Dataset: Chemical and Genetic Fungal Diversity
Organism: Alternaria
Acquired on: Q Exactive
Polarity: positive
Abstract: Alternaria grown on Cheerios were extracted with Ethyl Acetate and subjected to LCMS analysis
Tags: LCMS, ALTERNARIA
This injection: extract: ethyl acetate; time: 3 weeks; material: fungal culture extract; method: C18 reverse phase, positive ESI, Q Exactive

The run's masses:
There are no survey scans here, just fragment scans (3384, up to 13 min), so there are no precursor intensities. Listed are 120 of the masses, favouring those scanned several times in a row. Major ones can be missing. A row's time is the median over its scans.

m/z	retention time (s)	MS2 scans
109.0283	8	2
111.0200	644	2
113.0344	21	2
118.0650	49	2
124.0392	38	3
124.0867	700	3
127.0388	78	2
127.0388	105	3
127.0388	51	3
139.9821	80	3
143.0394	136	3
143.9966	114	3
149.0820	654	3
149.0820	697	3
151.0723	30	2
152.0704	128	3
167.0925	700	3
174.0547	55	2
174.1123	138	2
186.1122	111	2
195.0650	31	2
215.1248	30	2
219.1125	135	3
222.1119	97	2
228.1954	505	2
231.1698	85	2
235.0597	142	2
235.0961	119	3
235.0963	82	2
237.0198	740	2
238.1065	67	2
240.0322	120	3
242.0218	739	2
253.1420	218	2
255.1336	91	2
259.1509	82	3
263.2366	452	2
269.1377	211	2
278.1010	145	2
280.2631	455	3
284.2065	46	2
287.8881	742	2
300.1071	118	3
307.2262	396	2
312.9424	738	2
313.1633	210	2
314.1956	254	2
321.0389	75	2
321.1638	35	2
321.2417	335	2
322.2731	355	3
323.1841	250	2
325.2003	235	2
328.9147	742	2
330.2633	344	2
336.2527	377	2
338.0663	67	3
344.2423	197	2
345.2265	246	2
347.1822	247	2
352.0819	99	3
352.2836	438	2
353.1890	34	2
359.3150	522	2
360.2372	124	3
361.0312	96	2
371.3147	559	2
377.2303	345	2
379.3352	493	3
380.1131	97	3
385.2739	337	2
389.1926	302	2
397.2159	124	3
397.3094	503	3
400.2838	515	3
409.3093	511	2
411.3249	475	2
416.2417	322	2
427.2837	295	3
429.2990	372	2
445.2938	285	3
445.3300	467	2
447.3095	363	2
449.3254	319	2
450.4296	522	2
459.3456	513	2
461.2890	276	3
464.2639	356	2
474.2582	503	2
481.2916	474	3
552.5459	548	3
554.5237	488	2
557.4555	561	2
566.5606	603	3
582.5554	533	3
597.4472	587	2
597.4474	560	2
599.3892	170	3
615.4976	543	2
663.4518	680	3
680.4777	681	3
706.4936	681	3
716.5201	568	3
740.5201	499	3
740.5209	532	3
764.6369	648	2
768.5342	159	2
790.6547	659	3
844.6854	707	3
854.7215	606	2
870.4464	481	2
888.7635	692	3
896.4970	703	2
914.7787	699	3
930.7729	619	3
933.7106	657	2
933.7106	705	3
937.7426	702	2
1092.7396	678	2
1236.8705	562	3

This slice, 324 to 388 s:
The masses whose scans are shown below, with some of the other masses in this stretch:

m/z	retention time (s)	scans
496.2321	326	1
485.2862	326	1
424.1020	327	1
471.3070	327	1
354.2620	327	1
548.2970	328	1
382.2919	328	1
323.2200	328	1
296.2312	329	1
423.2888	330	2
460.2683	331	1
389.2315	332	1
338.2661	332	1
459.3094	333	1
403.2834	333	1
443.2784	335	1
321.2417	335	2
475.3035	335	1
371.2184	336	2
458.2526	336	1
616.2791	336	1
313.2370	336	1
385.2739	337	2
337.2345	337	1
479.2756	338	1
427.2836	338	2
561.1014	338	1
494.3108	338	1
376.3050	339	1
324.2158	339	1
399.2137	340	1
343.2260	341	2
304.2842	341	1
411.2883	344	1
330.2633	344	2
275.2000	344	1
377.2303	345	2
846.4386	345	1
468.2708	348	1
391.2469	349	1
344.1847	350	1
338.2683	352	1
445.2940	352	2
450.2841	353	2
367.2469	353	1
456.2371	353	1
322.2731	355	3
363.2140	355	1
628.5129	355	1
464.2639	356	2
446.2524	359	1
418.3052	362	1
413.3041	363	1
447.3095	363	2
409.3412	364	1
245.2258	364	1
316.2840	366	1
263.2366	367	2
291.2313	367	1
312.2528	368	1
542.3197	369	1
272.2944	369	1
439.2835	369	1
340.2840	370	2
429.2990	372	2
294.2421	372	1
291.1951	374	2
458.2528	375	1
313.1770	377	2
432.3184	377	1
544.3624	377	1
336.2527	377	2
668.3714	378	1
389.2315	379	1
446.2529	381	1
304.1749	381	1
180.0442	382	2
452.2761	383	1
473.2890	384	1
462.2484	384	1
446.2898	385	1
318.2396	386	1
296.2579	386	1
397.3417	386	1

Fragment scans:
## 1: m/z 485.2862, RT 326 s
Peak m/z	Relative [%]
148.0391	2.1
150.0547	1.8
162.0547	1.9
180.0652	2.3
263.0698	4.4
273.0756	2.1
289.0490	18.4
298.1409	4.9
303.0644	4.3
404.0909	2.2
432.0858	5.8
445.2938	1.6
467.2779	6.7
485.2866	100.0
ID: C27H42NaO6+; most likely C27H42O6 as [M+Na]+. No structure assigned.

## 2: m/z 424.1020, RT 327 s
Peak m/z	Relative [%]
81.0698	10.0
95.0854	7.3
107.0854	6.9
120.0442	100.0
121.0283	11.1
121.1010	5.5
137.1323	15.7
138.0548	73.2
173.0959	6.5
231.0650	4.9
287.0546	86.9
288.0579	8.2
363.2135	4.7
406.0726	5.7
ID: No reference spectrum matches. Ranked ion formulas (unconfirmed): C22H18NO8+, score 0.77; C14H22N3O10S+, score 0.13. If C22H18NO8+: assigned product ions: 287.0546 C15H11O6+, 231.0650 C13H11O4+, 173.0959 C12H13O+, 121.0283 C7H5O2+, 107.0854 C8H11+, 81.0698 C6H9+.

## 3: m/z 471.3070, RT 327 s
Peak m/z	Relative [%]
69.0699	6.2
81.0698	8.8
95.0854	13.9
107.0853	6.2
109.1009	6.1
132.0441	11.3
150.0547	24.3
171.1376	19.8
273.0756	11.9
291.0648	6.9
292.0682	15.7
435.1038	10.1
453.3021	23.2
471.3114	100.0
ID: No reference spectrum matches. No confident formula. By mass alone: 171.1376 C10H19O2+, 109.1009 C8H13+, 107.0853 C8H11+, 95.0854 C7H11+, 81.0698 C6H9+, 69.0699 C5H9+.

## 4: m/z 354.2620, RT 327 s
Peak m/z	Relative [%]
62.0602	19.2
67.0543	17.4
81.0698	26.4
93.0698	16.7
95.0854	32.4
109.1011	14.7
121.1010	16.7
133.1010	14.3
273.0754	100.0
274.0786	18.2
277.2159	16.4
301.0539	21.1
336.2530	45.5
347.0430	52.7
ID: Ion formula probably C20H36NO4+. This scan alone may not settle the call. (p = 0.88).
Peak assignments:
  m/z 62.0602 C2H8NO+
  m/z 67.0543 C5H7+
  m/z 81.0698 C6H9+
  m/z 93.0698 C7H9+
  m/z 95.0854 C7H11+
  m/z 109.1011 C8H13+
  m/z 133.1010 C10H13+
  m/z 277.2159 C18H29O2+ loss of C2H7NO2
  m/z 336.2530 C20H34NO3+ loss of H2O

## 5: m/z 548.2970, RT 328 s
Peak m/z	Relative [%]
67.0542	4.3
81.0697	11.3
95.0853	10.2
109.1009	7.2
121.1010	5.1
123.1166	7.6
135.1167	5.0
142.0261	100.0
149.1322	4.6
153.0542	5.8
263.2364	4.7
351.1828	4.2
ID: Tentatively AKML D, CC1CCCC=CCCCCCCCCC(O)C(O)C2OC2C(OP(=O)(O)OCCN)CC=CC(=O)O1 (C26H46NO9P, [M+H]+). (p = 0.67).
Peak assignments:
  m/z 67.0542 C5H7+
  m/z 81.0697 C6H9+
  m/z 95.0853 C7H11+
  m/z 109.1009 C8H13+
  m/z 123.1166 C9H15+
  m/z 135.1167 C10H15+
  m/z 142.0261 C2H9NO4P+
  m/z 149.1322 C11H17+
  m/z 153.0542 C8H9O3+
  m/z 263.2364 C18H31O+
Candidates for C26H46NO9P [M+H]+, with the chance of each:
  AKML D, CC1CCCC=CCCCCCCCCC(O)C(O)C2OC2C(OP(=O)(O)OCCN)CC=CC(=O)O1 0.67
  other 0.33

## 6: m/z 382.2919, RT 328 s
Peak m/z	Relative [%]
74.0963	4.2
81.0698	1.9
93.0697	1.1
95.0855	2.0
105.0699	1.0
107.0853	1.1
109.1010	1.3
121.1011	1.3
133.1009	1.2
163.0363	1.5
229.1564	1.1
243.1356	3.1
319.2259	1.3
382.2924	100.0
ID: A weak lead: Cer 20:0;O3, C20H41NO4, [M+Na]+. This ion alone may not settle the call. (p = 0.81).
Peak assignments:
  m/z 74.0963 C4H12N+
  m/z 81.0698 C6H9+
  m/z 93.0697 C7H9+
  m/z 95.0855 C7H11+
  m/z 105.0699 C8H9+
  m/z 107.0853 C8H11+
  m/z 109.1010 C8H13+
  m/z 133.1009 C10H13+
  m/z 382.2924 C20H41NNaO4+ precursor

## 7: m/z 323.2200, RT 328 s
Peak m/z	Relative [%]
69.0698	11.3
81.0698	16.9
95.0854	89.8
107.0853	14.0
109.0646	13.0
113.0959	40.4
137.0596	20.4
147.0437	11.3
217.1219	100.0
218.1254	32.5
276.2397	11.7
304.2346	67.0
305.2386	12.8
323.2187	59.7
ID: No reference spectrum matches. No confident formula. By mass alone: 137.0596 C8H9O2+, 113.0959 C7H13O+, 109.0646 C7H9O+, 107.0853 C8H11+, 95.0854 C7H11+, 81.0698 C6H9+, 69.0698 C5H9+.

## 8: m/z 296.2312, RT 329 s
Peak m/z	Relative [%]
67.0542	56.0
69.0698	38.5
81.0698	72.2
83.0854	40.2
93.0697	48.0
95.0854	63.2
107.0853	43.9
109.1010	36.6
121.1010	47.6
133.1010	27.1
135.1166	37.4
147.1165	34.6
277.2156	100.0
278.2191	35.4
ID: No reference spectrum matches. No confident formula. By mass alone: 147.1165 C11H15+, 135.1166 C10H15+, 133.1010 C10H13+, 109.1010 C8H13+, 107.0853 C8H11+, 95.0854 C7H11+, 93.0697 C7H9+, 83.0854 C6H11+, 81.0698 C6H9+, 69.0698 C5H9+, 67.0542 C5H7+.

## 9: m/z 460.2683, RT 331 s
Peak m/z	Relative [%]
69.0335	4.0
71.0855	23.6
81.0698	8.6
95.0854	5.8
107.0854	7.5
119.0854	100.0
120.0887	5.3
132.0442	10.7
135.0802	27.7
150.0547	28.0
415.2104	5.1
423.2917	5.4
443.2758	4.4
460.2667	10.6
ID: Composition C26H38NO6+; not identified further. This scan alone may not settle the call. (p = 0.95).
Peak assignments:
  m/z 69.0335 C4H5O+
  m/z 71.0855 C5H11+
  m/z 81.0698 C6H9+
  m/z 95.0854 C7H11+
  m/z 107.0854 C8H11+
  m/z 119.0854 C9H11+
  m/z 132.0442 C8H6NO+
  m/z 135.0802 C9H11O+
  m/z 150.0547 C8H8NO2+
  m/z 415.2104 C24H31O6+ loss of C2H7N
  m/z 460.2667 C26H38NO6+ precursor

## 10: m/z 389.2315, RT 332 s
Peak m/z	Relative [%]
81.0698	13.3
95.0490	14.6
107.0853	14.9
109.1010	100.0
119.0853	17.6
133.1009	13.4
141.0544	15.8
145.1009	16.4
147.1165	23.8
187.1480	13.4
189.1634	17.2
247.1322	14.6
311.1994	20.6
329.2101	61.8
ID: C23H33O5+; most likely C23H32O5 as [M+H]+. No structure assigned. (p = 0.88).
Peak assignments:
  m/z 81.0698 C6H9+
  m/z 95.0490 C6H7O+
  m/z 107.0853 C8H11+
  m/z 109.1010 C8H13+
  m/z 119.0853 C9H11+
  m/z 133.1009 C10H13+
  m/z 141.0544 C7H9O3+
  m/z 145.1009 C11H13+
  m/z 147.1165 C11H15+
  m/z 187.1480 C14H19+
  m/z 189.1634 C14H21+
  m/z 247.1322 C15H19O3+
  m/z 311.1994 C21H27O2+ loss of C2H6O3
  m/z 329.2101 C21H29O3+ loss of C2H4O2
Candidates for C23H32O5 [M+H]+, with the chance of each:
  Tricycloalternarene b, CC(=O)OCC(C)=CCCC(C)C1=CCC2(C)OC3=C(CC12)C(=O)C(O)CC3 0.11
  CC(=O)OC(C)(C)C=CCC(C)C1=CCC2(C)OC3=C(CC12)C(=O)C(O)CC3 (in silico) 0.04
  CC(=O)OCC(C)=CCCC(C)C1=CCC2(C)OC3=C(CC12)C(=O)CCC3O (in silico) 0.04
  other 0.81

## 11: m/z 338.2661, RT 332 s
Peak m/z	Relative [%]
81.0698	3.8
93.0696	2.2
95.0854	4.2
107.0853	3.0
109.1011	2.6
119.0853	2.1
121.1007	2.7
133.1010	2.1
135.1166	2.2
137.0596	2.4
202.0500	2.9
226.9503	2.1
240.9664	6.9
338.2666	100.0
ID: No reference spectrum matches. No confident formula. By mass alone: 137.0596 C8H9O2+, 135.1166 C10H15+, 133.1010 C10H13+, 119.0853 C9H11+, 109.1011 C8H13+, 107.0853 C8H11+, 95.0854 C7H11+, 93.0696 C7H9+, 81.0698 C6H9+.

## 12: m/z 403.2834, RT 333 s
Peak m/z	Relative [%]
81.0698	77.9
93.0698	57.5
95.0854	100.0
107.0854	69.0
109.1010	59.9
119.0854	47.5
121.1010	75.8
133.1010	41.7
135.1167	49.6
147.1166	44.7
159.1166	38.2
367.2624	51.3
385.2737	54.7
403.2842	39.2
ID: Tentatively terpestacin, CC1=CCC2(C)C(=O)C(O)=C(C(C)CO)C2CC=C(C)C(O)CCC(C)=CCC1 (C25H38O4, [M+H]+). (p = 0.51).
Peak assignments:
  m/z 81.0698 C6H9+
  m/z 93.0698 C7H9+
  m/z 95.0854 C7H11+
  m/z 107.0854 C8H11+
  m/z 109.1010 C8H13+
  m/z 119.0854 C9H11+
  m/z 133.1010 C10H13+
  m/z 135.1167 C10H15+
  m/z 147.1166 C11H15+
  m/z 159.1166 C12H15+
  m/z 367.2624 C25H35O2+ loss of 2 H2O
  m/z 385.2737 C25H37O3+ loss of H2O
  m/z 403.2842 C25H39O4+ precursor
Candidates for C25H38O4 [M+H]+, with the chance of each:
  terpestacin, CC1=CCC2(C)C(=O)C(O)=C(C(C)CO)C2CC=C(C)C(O)CCC(C)=CCC1 0.51
  other 0.49

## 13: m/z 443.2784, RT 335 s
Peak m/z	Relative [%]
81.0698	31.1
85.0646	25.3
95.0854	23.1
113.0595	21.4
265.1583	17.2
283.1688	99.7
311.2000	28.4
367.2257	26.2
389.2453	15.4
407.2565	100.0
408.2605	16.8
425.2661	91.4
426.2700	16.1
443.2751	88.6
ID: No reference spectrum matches. No confident formula. Losses from the precursor: 2 H2O to 407.2565. By mass alone: 113.0595 C6H9O2+, 95.0854 C7H11+, 85.0646 C5H9O+, 81.0698 C6H9+.

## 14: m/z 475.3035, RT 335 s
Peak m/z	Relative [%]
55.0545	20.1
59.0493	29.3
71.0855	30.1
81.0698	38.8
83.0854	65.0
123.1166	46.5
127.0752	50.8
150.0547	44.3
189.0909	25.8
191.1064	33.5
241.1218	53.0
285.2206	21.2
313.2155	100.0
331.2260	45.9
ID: C28H43O6+; most likely C28H42O6 as [M+H]+. No structure assigned. (p = 0.74).
Peak assignments:
  m/z 55.0545 C4H7+
  m/z 59.0493 C3H7O+
  m/z 71.0855 C5H11+
  m/z 81.0698 C6H9+
  m/z 83.0854 C6H11+
  m/z 123.1166 C9H15+
  m/z 127.0752 C7H11O2+
  m/z 189.0909 C12H13O2+
  m/z 191.1064 C12H15O2+
  m/z 241.1218 C16H17O2+
  m/z 285.2206 C20H29O+
  m/z 313.2155 C21H29O2+
  m/z 331.2260 C21H31O3+

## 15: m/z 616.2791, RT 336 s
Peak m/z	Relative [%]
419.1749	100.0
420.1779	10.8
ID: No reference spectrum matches. Ranked ion formulas (unconfirmed): C25H46NO16+, score 0.45.

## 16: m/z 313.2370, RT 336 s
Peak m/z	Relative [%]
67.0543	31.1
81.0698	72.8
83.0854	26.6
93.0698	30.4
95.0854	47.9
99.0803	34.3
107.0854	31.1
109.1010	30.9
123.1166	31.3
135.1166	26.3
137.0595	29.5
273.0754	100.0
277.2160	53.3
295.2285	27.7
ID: Composition C18H33O4+; not identified further. (p = 1.00).
Peak assignments:
  m/z 67.0543 C5H7+
  m/z 81.0698 C6H9+
  m/z 83.0854 C6H11+
  m/z 93.0698 C7H9+
  m/z 95.0854 C7H11+
  m/z 99.0803 C6H11O+
  m/z 107.0854 C8H11+
  m/z 109.1010 C8H13+
  m/z 123.1166 C9H15+
  m/z 135.1166 C10H15+
  m/z 137.0595 C8H9O2+
  m/z 277.2160 C18H29O2+ loss of 2 H2O

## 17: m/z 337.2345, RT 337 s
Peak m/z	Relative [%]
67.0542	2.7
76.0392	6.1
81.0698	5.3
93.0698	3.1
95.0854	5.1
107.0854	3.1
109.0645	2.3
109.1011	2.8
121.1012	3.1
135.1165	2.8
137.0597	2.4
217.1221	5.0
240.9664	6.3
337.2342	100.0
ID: Ion formula probably C18H34NaO4+. This ion alone may not settle the call. (p = 0.79).
Peak assignments:
  m/z 67.0542 C5H7+
  m/z 81.0698 C6H9+
  m/z 93.0698 C7H9+
  m/z 95.0854 C7H11+
  m/z 107.0854 C8H11+
  m/z 109.0645 C7H9O+
  m/z 109.1011 C8H13+
  m/z 135.1165 C10H15+
  m/z 137.0597 C8H9O2+
  m/z 337.2342 C18H34NaO4+ precursor

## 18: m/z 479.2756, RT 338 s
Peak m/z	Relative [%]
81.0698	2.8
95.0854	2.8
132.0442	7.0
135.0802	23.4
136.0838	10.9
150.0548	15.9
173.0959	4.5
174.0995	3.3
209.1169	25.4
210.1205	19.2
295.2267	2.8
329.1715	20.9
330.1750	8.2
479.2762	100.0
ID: Ion formula probably C28H40NaO5+. This ion alone may not settle the call. (p = 0.88).
Peak assignments:
  m/z 81.0698 C6H9+
  m/z 95.0854 C7H11+
  m/z 135.0802 C9H11O+
  m/z 173.0959 C12H13O+
  m/z 209.1169 C12H17O3+
  m/z 295.2267 C18H31O3+
  m/z 329.1715 C18H26NaO4+
  m/z 479.2762 C28H40NaO5+ precursor

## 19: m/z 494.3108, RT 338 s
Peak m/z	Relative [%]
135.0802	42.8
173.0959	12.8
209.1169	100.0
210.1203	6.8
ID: [M+NH4]+ of C27H40O7, probably CCCCOCCOCC(O)COc1ccc(C(C)(C)c2ccc(OCC(O)CO)cc2)cc1. (p = 0.78).
Peak assignments:
  m/z 135.0802 C9H11O+
  m/z 173.0959 C12H13O+
  m/z 209.1169 C12H17O3+ (*C(C)(C)c1ccc(OCC(O)CO)cc1)
Candidates for C27H40O7 [M+NH4]+, with the chance of each:
  CCCCOCCOCC(O)COc1ccc(C(C)(C)c2ccc(OCC(O)CO)cc2)cc1 0.78
  other 0.22

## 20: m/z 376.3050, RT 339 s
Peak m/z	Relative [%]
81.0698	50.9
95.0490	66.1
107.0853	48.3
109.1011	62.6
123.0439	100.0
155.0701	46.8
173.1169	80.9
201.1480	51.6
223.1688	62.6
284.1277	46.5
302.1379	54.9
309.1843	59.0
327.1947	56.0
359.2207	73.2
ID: Ion formula probably C20H42NO5+. (p = 0.80).
Peak assignments:
  m/z 81.0698 C6H9+
  m/z 95.0490 C6H7O+
  m/z 107.0853 C8H11+
  m/z 109.1011 C8H13+
  m/z 123.0439 C7H7O2+
  m/z 155.0701 C8H11O3+
  m/z 173.1169 C9H17O3+
  m/z 201.1480 C11H21O3+
Candidates for C20H38O5 [M+NH4]+, with the chance of each:
  13,14-dihydro Prostaglandin F1-alpha, CCCCCC(O)CCC1C(O)CC(O)C1CCCCCCC(=O)O 0.43
  CCCCCC(O)CCC1C(CCCCCCC(=O)O)CC(O)C1O 0.06
  other 0.51

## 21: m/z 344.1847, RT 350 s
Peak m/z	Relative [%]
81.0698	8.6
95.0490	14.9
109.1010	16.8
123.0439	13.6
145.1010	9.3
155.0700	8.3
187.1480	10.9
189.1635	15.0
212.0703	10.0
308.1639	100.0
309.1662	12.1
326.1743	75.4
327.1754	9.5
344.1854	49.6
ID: Composition C20H26NO4+; not identified further. (p = 0.99).
Peak assignments:
  m/z 81.0698 C6H9+
  m/z 95.0490 C6H7O+
  m/z 109.1010 C8H13+
  m/z 123.0439 C7H7O2+
  m/z 145.1010 C11H13+
  m/z 155.0700 C8H11O3+
  m/z 187.1480 C14H19+
  m/z 189.1635 C14H21+
  m/z 212.0703 C13H10NO2+
  m/z 308.1639 C20H22NO2+ loss of 2 H2O
  m/z 326.1743 C20H24NO3+ loss of H2O
  m/z 344.1854 C20H26NO4+ precursor

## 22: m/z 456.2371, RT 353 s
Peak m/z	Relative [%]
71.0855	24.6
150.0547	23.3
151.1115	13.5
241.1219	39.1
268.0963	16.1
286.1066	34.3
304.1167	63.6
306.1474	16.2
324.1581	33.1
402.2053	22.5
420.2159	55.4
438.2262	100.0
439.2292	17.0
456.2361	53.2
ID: Composition C26H34NO6+; not identified further. (p = 0.98).
Peak assignments:
  m/z 71.0855 C5H11+
  m/z 150.0547 C8H8NO2+
  m/z 151.1115 C10H15O+
  m/z 241.1219 C16H17O2+
  m/z 268.0963 C16H14NO3+
  m/z 286.1066 C16H16NO4+
  m/z 304.1167 C16H18NO5+
  m/z 306.1474 C20H20NO2+
  m/z 324.1581 C20H22NO3+
  m/z 402.2053 C26H28NO3+ loss of 3 H2O
  m/z 420.2159 C26H30NO4+ loss of 2 H2O
  m/z 438.2262 C26H32NO5+ loss of H2O
  m/z 456.2361 C26H34NO6+ precursor

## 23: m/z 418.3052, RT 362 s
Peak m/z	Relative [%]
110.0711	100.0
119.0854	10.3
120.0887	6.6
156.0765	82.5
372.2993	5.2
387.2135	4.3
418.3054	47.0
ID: C24H40N3O3+; most likely C24H39N3O3 as [M+H]+. No structure assigned. (p = 0.98).
Peak assignments:
  m/z 110.0711 C5H8N3+
  m/z 119.0854 C9H11+
  m/z 156.0765 C6H10N3O2+
  m/z 372.2993 C23H38N3O+ loss of CH2O2
  m/z 418.3054 C24H40N3O3+ precursor

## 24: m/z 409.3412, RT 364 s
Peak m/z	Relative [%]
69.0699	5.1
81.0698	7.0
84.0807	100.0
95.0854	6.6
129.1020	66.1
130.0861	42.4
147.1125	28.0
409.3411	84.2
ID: C24H45N2O3+; most likely C24H44N2O3 as [M+H]+. No structure assigned. (p = 0.97).
Peak assignments:
  m/z 69.0699 C5H9+
  m/z 81.0698 C6H9+
  m/z 84.0807 C5H10N+
  m/z 95.0854 C7H11+
  m/z 129.1020 C6H13N2O+
  m/z 130.0861 C6H12NO2+
  m/z 147.1125 C6H15N2O2+
  m/z 409.3411 C24H45N2O3+ precursor

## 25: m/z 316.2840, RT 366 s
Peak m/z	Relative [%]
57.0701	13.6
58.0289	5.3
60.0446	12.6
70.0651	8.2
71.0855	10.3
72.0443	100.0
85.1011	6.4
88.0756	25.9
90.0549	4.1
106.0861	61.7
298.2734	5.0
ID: C18H38NO3+; most likely C18H37NO3 as [M+H]+. No structure assigned. (p = 0.74).
Peak assignments:
  m/z 57.0701 C4H9+
  m/z 58.0289 C2H4NO+
  m/z 60.0446 C2H6NO+
  m/z 70.0651 C4H8N+
  m/z 71.0855 C5H11+
  m/z 72.0443 C3H6NO+
  m/z 85.1011 C6H13+
  m/z 88.0756 C4H10NO+
  m/z 90.0549 C3H8NO2+
  m/z 106.0861 C4H12NO2+
  m/z 298.2734 C18H36NO2+ loss of H2O

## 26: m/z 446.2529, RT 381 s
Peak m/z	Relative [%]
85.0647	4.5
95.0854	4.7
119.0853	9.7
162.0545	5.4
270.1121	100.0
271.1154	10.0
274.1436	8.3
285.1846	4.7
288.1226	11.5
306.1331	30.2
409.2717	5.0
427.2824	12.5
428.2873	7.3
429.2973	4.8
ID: Composition C25H36NO6+; not identified further. (p = 0.93).
Peak assignments:
  m/z 85.0647 C5H9O+
  m/z 95.0854 C7H11+
  m/z 119.0853 C9H11+
  m/z 162.0545 C9H8NO2+
  m/z 270.1121 C16H16NO3+
  m/z 274.1436 C16H20NO3+
  m/z 285.1846 C19H25O2+
  m/z 288.1226 C16H18NO4+
  m/z 306.1331 C16H20NO5+

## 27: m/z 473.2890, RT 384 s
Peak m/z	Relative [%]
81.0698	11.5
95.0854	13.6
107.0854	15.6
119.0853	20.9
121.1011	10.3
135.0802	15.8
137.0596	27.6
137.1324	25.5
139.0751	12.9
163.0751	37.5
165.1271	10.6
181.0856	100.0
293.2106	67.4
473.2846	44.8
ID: Ion formula probably C28H41O6+. (p = 0.88).
Peak assignments:
  m/z 81.0698 C6H9+
  m/z 95.0854 C7H11+
  m/z 107.0854 C8H11+
  m/z 119.0853 C9H11+
  m/z 135.0802 C9H11O+
  m/z 137.0596 C8H9O2+
  m/z 137.1324 C10H17+
  m/z 139.0751 C8H11O2+
  m/z 163.0751 C10H11O2+
  m/z 165.1271 C11H17O+
  m/z 181.0856 C10H13O3+
  m/z 293.2106 C18H29O3+
  m/z 473.2846 C28H41O6+ precursor

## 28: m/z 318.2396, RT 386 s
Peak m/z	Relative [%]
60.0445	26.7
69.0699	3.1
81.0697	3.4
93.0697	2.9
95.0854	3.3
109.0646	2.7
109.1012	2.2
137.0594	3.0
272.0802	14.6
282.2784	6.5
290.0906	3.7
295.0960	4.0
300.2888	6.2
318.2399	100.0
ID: Composition C18H33NNaO2+; not identified further. This ion alone may not settle the call. (p = 0.96).
Peak assignments:
  m/z 60.0445 C2H6NO+
  m/z 69.0699 C5H9+
  m/z 81.0697 C6H9+
  m/z 93.0697 C7H9+
  m/z 95.0854 C7H11+
  m/z 109.0646 C7H9O+
  m/z 109.1012 C8H13+
  m/z 137.0594 C8H9O2+
  m/z 318.2399 C18H33NNaO2+ precursor

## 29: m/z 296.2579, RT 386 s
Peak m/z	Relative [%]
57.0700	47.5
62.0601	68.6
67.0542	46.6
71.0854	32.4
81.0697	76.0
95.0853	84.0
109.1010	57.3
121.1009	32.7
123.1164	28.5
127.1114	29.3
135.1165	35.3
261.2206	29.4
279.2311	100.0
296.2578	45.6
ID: Lipid: NAE 16:2 (C18H33NO2, [M+H]+).
Peak assignments:
  m/z 57.0700 C4H9+
  m/z 62.0601 C2H8NO+
  m/z 67.0542 C5H7+
  m/z 71.0854 C5H11+
  m/z 81.0697 C6H9+
  m/z 95.0853 C7H11+
  m/z 109.1010 C8H13+
  m/z 123.1164 C9H15+
  m/z 127.1114 C8H15O+
  m/z 135.1165 C10H15+
  m/z 261.2206 C18H29O+ loss of H2O + NH3
  m/z 279.2311 C18H31O2+ loss of NH3
  m/z 296.2578 C18H34NO2+ precursor

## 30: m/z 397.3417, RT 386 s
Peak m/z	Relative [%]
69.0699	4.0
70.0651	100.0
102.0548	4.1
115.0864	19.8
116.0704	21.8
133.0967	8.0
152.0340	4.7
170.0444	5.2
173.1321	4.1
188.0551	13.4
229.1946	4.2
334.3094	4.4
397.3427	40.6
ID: C23H45N2O3+; most likely C23H44N2O3 as [M+H]+. No structure assigned. (p = 0.93).
Peak assignments:
  m/z 69.0699 C5H9+
  m/z 70.0651 C4H8N+
  m/z 102.0548 C4H8NO2+
  m/z 115.0864 C5H11N2O+
  m/z 116.0704 C5H10NO2+
  m/z 133.0967 C5H13N2O2+
  m/z 173.1321 C13H17+
  m/z 334.3094 C22H40NO+ loss of CH5NO2
  m/z 397.3427 C23H45N2O3+ precursor

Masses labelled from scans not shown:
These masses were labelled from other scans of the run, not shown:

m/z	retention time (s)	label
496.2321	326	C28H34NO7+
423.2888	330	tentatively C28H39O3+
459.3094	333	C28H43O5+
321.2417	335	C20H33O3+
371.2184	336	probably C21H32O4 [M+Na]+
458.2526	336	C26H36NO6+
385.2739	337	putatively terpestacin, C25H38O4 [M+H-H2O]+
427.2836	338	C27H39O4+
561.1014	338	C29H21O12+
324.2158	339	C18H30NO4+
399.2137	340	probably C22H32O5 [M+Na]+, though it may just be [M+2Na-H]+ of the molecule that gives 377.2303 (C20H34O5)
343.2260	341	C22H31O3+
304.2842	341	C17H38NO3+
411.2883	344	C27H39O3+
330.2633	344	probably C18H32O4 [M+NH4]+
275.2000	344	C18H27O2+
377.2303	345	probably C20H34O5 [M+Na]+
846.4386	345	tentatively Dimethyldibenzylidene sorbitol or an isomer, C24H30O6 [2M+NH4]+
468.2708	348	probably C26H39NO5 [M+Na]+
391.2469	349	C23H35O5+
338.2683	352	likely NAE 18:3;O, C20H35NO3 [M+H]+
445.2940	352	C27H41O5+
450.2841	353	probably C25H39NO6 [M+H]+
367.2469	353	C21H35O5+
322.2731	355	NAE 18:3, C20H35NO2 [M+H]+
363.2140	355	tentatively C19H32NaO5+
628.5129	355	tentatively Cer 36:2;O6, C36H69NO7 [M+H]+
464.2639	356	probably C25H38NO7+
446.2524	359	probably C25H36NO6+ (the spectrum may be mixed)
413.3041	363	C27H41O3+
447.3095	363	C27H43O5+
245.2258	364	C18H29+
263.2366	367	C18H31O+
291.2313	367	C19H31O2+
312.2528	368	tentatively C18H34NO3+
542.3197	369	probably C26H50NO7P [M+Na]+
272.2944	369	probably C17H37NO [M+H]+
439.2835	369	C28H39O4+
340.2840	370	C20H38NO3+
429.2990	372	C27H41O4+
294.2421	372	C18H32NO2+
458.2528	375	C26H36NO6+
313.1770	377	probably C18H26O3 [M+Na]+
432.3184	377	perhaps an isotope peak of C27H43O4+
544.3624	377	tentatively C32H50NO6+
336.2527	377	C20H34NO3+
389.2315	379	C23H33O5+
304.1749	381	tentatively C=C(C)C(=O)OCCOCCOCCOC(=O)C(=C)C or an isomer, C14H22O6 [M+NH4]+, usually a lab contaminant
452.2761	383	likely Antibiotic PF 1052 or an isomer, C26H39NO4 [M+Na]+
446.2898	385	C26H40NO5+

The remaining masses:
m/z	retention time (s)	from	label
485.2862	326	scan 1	probably C27H42O6 [M+Na]+
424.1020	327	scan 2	no label
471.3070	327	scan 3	no label
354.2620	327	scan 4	tentatively C20H36NO4+
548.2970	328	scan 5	tentatively AKML D, C26H46NO9P [M+H]+
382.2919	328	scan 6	tentatively Cer 20:0;O3, C20H41NO4 [M+Na]+
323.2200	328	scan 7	no label
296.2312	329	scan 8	no label
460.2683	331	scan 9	probably C26H38NO6+
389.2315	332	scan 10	probably C23H32O5 [M+H]+
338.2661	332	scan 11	no label
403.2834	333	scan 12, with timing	probably [M+H]+ of the molecule that gives 385.2739 (putatively terpestacin)
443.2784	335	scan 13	no label
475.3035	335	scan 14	probably C28H42O6 [M+H]+
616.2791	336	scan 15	no label
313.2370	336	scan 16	C18H33O4+
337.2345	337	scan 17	tentatively C18H34NaO4+
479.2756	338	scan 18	tentatively C28H40NaO5+
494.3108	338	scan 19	likely CCCCOCCOCC(O)COc1ccc(C(C)(C)c2ccc(OCC(O)CO)cc2)cc1, C27H40O7 [M+NH4]+, usually a lab contaminant
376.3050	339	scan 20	tentatively C20H42NO5+
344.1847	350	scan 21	C20H26NO4+
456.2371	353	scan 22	C26H34NO6+
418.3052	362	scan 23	probably C24H39N3O3 [M+H]+
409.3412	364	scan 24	probably C24H44N2O3 [M+H]+
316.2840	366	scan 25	probably C18H37NO3 [M+H]+
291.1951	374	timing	probably [M+H]+ of the molecule that gives 313.1770 (C18H26O3)
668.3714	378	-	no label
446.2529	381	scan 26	C25H36NO6+
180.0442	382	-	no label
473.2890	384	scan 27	tentatively C28H41O6+
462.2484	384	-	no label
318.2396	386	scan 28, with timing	probably [M+Na]+ of the molecule that gives 296.2579 (NAE 16:2)
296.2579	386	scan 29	NAE 16:2, C18H33NO2 [M+H]+
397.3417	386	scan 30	probably C23H44N2O3 [M+H]+

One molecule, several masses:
- At 337 s, 2 masses probably come from one molecule, putatively terpestacin (C25H38O4): 385.2739 [M+H-H2O]+ and 403.2834 [M+H]+.
- At 377 s, 2 masses probably come from one molecule, C18H26O3: 313.1770 [M+Na]+ and 291.1951 [M+H]+.
- At 386 s, 2 masses probably come from one molecule, NAE 16:2 (C18H33NO2): 296.2579 [M+H]+ and 318.2396 [M+Na]+.